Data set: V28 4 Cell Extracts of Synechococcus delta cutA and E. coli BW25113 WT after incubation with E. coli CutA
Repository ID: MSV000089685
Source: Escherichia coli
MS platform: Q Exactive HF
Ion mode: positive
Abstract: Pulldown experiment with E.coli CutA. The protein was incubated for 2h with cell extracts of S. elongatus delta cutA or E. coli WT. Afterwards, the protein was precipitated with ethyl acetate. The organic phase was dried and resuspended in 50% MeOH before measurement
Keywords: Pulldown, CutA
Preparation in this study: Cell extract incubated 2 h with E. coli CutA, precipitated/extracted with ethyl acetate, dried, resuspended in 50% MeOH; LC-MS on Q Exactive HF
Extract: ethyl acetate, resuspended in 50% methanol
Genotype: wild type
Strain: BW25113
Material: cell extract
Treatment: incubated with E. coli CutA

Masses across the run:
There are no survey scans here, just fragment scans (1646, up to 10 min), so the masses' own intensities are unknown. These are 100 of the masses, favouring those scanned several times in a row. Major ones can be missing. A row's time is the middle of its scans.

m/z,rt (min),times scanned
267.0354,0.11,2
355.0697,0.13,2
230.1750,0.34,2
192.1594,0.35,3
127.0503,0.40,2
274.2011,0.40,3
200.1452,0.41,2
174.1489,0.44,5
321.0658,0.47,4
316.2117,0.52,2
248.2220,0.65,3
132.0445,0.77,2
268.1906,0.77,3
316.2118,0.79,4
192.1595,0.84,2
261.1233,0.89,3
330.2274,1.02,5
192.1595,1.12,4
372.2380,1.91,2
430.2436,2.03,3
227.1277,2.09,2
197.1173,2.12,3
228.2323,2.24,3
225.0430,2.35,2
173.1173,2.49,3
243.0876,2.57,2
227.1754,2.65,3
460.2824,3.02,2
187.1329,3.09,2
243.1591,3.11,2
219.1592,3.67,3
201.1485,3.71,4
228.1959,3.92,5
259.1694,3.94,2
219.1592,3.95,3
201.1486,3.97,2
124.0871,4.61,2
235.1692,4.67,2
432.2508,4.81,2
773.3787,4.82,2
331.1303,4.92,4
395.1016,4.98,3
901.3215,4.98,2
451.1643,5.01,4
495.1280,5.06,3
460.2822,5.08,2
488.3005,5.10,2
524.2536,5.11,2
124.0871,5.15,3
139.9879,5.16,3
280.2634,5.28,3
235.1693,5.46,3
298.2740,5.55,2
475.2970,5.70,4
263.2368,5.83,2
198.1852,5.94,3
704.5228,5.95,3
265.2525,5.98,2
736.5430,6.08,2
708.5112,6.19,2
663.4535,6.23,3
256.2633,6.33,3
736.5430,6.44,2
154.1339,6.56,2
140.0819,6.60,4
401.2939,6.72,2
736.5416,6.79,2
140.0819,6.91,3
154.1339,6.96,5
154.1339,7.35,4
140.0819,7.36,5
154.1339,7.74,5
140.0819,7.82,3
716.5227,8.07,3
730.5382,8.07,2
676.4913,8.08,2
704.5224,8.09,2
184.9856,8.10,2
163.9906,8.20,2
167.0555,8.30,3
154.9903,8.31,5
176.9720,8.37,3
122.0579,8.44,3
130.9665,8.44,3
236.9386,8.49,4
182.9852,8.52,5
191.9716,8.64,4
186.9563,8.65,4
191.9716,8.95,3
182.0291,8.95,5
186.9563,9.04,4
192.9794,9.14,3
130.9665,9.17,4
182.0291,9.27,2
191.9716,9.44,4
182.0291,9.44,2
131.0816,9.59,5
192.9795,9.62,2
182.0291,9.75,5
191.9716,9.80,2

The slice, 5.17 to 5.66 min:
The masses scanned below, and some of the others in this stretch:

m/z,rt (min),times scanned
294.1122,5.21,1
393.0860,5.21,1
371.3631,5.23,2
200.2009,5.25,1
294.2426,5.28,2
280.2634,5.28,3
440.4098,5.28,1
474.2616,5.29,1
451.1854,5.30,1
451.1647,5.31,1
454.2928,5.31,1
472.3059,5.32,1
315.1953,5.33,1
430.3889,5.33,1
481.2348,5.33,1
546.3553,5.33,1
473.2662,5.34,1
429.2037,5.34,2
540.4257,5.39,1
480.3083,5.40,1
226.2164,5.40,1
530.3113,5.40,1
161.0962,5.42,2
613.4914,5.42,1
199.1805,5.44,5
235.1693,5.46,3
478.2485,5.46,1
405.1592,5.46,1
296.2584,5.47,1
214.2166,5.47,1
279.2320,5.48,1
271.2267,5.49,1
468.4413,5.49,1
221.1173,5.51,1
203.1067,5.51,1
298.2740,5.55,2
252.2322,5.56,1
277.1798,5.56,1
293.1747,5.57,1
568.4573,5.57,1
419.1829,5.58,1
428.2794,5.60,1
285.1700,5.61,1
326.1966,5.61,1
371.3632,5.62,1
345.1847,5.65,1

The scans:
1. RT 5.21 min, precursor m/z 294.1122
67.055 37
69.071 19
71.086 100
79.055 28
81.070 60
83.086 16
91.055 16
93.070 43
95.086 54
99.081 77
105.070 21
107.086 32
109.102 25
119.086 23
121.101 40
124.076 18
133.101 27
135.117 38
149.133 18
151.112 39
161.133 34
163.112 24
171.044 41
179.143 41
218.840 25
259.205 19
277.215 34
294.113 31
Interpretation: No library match. Formula candidates: C18H16NO3+, score 0.77. If right, neutral C18H15NO3, [M+H]+. If C18H16NO3+: peaks explained: 171.044 C11H7O2+, 124.076 C7H10NO+, 119.086 C9H11+, 107.086 C8H11+, 105.070 C8H9+, 93.070 C7H9+, 91.055 C7H7+, 81.070 C6H9+, 79.055 C6H7+, 69.071 C5H9+, 67.055 C5H7+.

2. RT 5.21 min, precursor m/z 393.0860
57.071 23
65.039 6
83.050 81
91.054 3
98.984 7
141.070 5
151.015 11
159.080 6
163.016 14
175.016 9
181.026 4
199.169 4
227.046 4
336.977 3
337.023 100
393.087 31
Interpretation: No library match. No formula scored well. Mass differences fit C4H8 to 337.023. Low-mass fragments fit 83.050 C5H7O+, 65.039 C5H5+.

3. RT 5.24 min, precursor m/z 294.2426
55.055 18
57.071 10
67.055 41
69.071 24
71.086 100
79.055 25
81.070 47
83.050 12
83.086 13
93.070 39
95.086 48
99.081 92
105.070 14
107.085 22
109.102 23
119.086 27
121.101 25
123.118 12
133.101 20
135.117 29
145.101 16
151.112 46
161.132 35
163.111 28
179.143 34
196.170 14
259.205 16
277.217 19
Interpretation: Tentatively the lipid FA 18:3;O amide (C18H31NO2, [M+H]+).
Fragment ions: m/z 277.217 C18H29O2+ (loss of NH3); m/z 196.170 C12H22NO+ (loss of C6H10O); m/z 179.143 C12H19O+; m/z 163.111 C11H15O+; m/z 161.132 C12H17+; m/z 151.112 C10H15O+; m/z 145.101 C11H13+; m/z 135.117 C10H15+; m/z 133.101 C10H13+; m/z 123.118 C9H15+; m/z 121.101 C9H13+; m/z 119.086 C9H11+; m/z 109.102 C8H13+; m/z 107.085 C8H11+; m/z 105.070 C8H9+; m/z 99.081 C6H11O+; m/z 95.086 C7H11+; m/z 93.070 C7H9+; m/z 83.086 C6H11+; m/z 83.050 C5H7O+; m/z 81.070 C6H9+; m/z 79.055 C6H7+; m/z 71.086 C5H11+; m/z 69.071 C5H9+; m/z 67.055 C5H7+; m/z 57.071 C4H9+; m/z 55.055 C4H7+

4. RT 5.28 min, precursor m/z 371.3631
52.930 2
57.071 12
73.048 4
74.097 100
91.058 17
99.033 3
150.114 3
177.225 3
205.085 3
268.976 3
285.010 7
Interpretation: Best ion formula, uncertain: C22H47N2O2+.
Fragment ions: m/z 74.097 C4H12N+; m/z 57.071 C4H9+

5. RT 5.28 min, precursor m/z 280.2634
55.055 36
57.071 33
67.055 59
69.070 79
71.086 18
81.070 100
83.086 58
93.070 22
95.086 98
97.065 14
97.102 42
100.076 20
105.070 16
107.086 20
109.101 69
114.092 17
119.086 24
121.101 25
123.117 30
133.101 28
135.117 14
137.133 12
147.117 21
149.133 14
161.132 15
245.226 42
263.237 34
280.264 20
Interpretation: Tentatively the lipid FA 18:2 amide (C18H33NO, [M+H]+).
Fragment ions: m/z 280.264 precursor; m/z 263.237 C18H31O+ (loss of NH3); m/z 245.226 C18H29+ (loss of H2O + NH3); m/z 149.133 C11H17+; m/z 147.117 C11H15+; m/z 137.133 C10H17+; m/z 135.117 C10H15+; m/z 133.101 C10H13+; m/z 123.117 C9H15+; m/z 121.101 C9H13+; m/z 119.086 C9H11+; m/z 114.092 C6H12NO+; m/z 109.101 C8H13+; m/z 107.086 C8H11+; m/z 105.070 C8H9+; m/z 100.076 C5H10NO+; m/z 97.102 C7H13+; m/z 97.065 C6H9O+; m/z 95.086 C7H11+; m/z 93.070 C7H9+; m/z 83.086 C6H11+; m/z 81.070 C6H9+; m/z 71.086 C5H11+; m/z 69.070 C5H9+; m/z 67.055 C5H7+; m/z 57.071 C4H9+; m/z 55.055 C4H7+

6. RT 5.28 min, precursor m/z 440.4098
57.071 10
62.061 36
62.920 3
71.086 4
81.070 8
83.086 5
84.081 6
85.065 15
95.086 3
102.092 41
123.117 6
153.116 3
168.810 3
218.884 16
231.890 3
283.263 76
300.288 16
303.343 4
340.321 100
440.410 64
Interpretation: Ion C27H54NO3+, likely [M+H]+ of C27H53NO3; structure open.

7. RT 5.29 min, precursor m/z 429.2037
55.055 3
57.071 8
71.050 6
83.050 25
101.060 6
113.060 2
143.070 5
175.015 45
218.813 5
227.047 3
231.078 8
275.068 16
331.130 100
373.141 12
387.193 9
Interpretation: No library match. No formula scored well. Low-mass fragments fit 143.070 C7H11O3+, 101.060 C5H9O2+, 83.050 C5H7O+.

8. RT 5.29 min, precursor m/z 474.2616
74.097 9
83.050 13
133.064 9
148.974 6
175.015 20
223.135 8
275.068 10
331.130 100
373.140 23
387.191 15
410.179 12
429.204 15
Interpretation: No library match. No formula scored well. Mass differences fit C2H7N to 429.204. Low-mass fragments fit 83.050 C5H7O+, 74.097 C4H12N+.

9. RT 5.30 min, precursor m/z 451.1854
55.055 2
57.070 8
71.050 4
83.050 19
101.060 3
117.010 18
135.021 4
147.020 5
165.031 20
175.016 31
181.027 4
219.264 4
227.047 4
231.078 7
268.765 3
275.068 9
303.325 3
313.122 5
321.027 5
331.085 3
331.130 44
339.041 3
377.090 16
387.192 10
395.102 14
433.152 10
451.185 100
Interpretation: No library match. No formula scored well. Low-mass fragments fit 101.060 C5H9O2+, 83.050 C5H7O+, 71.050 C4H7O+, 57.070 C4H9+, 55.055 C4H7+.

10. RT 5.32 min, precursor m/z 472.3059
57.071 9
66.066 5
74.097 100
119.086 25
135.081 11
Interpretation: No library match. Formula candidates: C28H42NO5+, score 0.77. If C28H42NO5+: peaks explained: 135.081 C9H11O+, 119.086 C9H11+, 74.097 C4H12N+, 57.071 C4H9+.

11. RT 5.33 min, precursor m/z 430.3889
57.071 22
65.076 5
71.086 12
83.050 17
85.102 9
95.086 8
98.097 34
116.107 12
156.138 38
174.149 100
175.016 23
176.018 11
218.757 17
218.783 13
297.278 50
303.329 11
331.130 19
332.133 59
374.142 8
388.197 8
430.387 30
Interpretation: Best ion formula, uncertain: C25H52NO4+.
Fragment ions: m/z 430.387 precursor; m/z 174.149 C9H20NO2+; m/z 156.138 C9H18NO+; m/z 116.107 C6H14NO+; m/z 98.097 C6H12N+; m/z 95.086 C7H11+; m/z 85.102 C6H13+; m/z 83.050 C5H7O+; m/z 71.086 C5H11+; m/z 57.071 C4H9+

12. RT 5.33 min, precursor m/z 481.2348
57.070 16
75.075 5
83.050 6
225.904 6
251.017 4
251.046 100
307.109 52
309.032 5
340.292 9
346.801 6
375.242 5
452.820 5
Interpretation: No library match. No formula scored well. Low-mass fragments fit 83.050 C5H7O+, 57.070 C4H9+.

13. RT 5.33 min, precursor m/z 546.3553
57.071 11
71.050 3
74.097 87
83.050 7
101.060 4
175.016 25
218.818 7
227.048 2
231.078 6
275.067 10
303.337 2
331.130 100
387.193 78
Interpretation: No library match. No formula scored well. Low-mass fragments fit 83.050 C5H7O+, 74.097 C4H12N+.

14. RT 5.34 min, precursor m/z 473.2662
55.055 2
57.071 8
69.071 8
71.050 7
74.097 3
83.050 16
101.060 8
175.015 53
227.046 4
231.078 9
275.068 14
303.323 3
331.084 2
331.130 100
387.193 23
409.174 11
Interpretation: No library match. No formula scored well. Low-mass fragments fit 101.060 C5H9O2+, 83.050 C5H7O+, 71.050 C4H7O+.

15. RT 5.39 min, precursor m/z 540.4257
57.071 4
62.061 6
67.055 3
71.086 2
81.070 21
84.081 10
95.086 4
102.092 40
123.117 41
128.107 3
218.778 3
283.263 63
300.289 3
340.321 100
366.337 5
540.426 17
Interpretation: Ion C31H58NO6+, likely [M+H]+ of C31H57NO6; structure open.

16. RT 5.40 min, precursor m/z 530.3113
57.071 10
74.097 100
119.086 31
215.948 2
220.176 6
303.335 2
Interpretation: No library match. Formula candidates: C30H44NO7+, score 0.70. If C30H44NO7+: fragment formulas: 119.086 C9H11+, 74.097 C4H12N+, 57.071 C4H9+.

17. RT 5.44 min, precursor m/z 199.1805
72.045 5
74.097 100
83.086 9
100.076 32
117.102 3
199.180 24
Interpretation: Ion C11H23N2O+, likely [M+H]+ of C11H22N2O; structure open.
Possible structures for C11H22N2O [M+H]+ (probability): 3-cyclohexyl-1,1-diethylurea, CCN(CC)C(=O)NC1CCCCC1 20%; not listed 80%
Fragment ions: m/z 199.180 precursor; m/z 100.076 C5H10NO+ (loss of C6H13N); m/z 83.086 C6H11+; m/z 74.097 C4H12N+; m/z 72.045 C3H6NO+

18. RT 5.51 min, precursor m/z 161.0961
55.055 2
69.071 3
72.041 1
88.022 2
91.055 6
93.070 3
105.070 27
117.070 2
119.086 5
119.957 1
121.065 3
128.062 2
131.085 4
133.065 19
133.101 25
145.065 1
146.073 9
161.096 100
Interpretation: Ion formula C11H13O+; adduct and structure open.
Fragment ions: m/z 161.096 precursor; m/z 146.073 C10H10O+•; m/z 145.065 C10H9O+ (loss of CH4); m/z 133.101 C10H13+ (loss of CO); m/z 133.065 C9H9O+ (loss of C2H4); m/z 131.085 C10H11+ (loss of CH2O); m/z 121.065 C8H9O+ (loss of C3H4); m/z 119.086 C9H11+ (loss of C2H2O); m/z 117.070 C9H9+ (loss of C2H4O); m/z 105.070 C8H9+ (loss of C3H4O); m/z 93.070 C7H9+ (loss of C4H4O); m/z 91.055 C7H7+ (loss of C4H6O); m/z 69.071 C5H9+ (loss of C6H4O); m/z 55.055 C4H7+

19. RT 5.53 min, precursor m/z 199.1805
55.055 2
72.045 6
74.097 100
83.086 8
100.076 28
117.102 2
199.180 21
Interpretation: Ion C11H23N2O+, likely [M+H]+ of C11H22N2O; structure open.
Possible structures for C11H22N2O [M+H]+ (probability): 3-cyclohexyl-1,1-diethylurea, CCN(CC)C(=O)NC1CCCCC1 20%; not listed 80%
Fragment ions: m/z 199.180 precursor; m/z 100.076 C5H10NO+ (loss of C6H13N); m/z 83.086 C6H11+; m/z 74.097 C4H12N+; m/z 72.045 C3H6NO+

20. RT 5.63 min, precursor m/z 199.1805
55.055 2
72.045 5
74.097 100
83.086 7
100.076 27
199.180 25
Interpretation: Ion C11H23N2O+, likely [M+H]+ of C11H22N2O; structure open.
Possible structures for C11H22N2O [M+H]+ (probability): 3-cyclohexyl-1,1-diethylurea, CCN(CC)C(=O)NC1CCCCC1 20%; not listed 80%
Fragment ions: m/z 199.180 precursor; m/z 100.076 C5H10NO+ (loss of C6H13N); m/z 83.086 C6H11+; m/z 74.097 C4H12N+; m/z 72.045 C3H6NO+

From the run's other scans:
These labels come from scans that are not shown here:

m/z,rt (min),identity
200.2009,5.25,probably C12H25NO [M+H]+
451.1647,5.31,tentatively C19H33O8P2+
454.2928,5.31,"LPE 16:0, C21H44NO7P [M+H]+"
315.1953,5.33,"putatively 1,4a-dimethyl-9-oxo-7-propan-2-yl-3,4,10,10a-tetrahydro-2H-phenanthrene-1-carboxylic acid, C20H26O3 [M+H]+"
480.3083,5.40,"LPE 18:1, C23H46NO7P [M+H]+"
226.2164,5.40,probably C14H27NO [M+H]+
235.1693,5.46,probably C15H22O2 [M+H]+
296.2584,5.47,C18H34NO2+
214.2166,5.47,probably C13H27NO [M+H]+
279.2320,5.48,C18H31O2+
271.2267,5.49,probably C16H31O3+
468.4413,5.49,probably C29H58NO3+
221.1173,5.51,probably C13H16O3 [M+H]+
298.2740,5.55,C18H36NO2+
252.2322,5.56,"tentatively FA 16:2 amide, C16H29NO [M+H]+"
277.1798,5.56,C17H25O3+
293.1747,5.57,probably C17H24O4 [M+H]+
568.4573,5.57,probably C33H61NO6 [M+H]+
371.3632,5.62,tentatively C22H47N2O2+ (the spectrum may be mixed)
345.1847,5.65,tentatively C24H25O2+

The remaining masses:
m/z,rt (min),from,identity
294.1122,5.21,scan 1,no label
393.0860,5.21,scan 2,no label
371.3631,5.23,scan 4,tentatively C22H47N2O2+
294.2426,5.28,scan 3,"tentatively FA 18:3;O amide, C18H31NO2 [M+H]+"
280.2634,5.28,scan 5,"tentatively FA 18:2 amide, C18H33NO [M+H]+"
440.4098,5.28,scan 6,probably C27H53NO3 [M+H]+
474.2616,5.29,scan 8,no label
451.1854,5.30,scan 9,no label
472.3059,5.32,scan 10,no label
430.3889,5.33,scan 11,tentatively C25H52NO4+
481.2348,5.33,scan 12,no label
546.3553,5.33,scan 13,no label
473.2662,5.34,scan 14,no label
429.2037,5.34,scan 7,no label
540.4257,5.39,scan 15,probably C31H57NO6 [M+H]+
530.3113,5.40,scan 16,no label
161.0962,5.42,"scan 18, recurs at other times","C11H13O+ (perhaps background, or a peak's tail)"
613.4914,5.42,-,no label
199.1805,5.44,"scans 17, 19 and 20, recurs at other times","probably C11H22N2O [M+H]+ (perhaps background, or a peak's tail)"
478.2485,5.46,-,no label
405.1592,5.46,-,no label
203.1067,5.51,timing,probably [M+H-H2O]+ of the molecule that gives 221.1173 (C13H16O3)
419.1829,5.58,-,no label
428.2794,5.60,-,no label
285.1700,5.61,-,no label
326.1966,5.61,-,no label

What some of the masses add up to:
- At 5.51 min, 2 masses probably come from one molecule, C13H16O3: 221.1173 [M+H]+ and 203.1067 [M+H-H2O]+.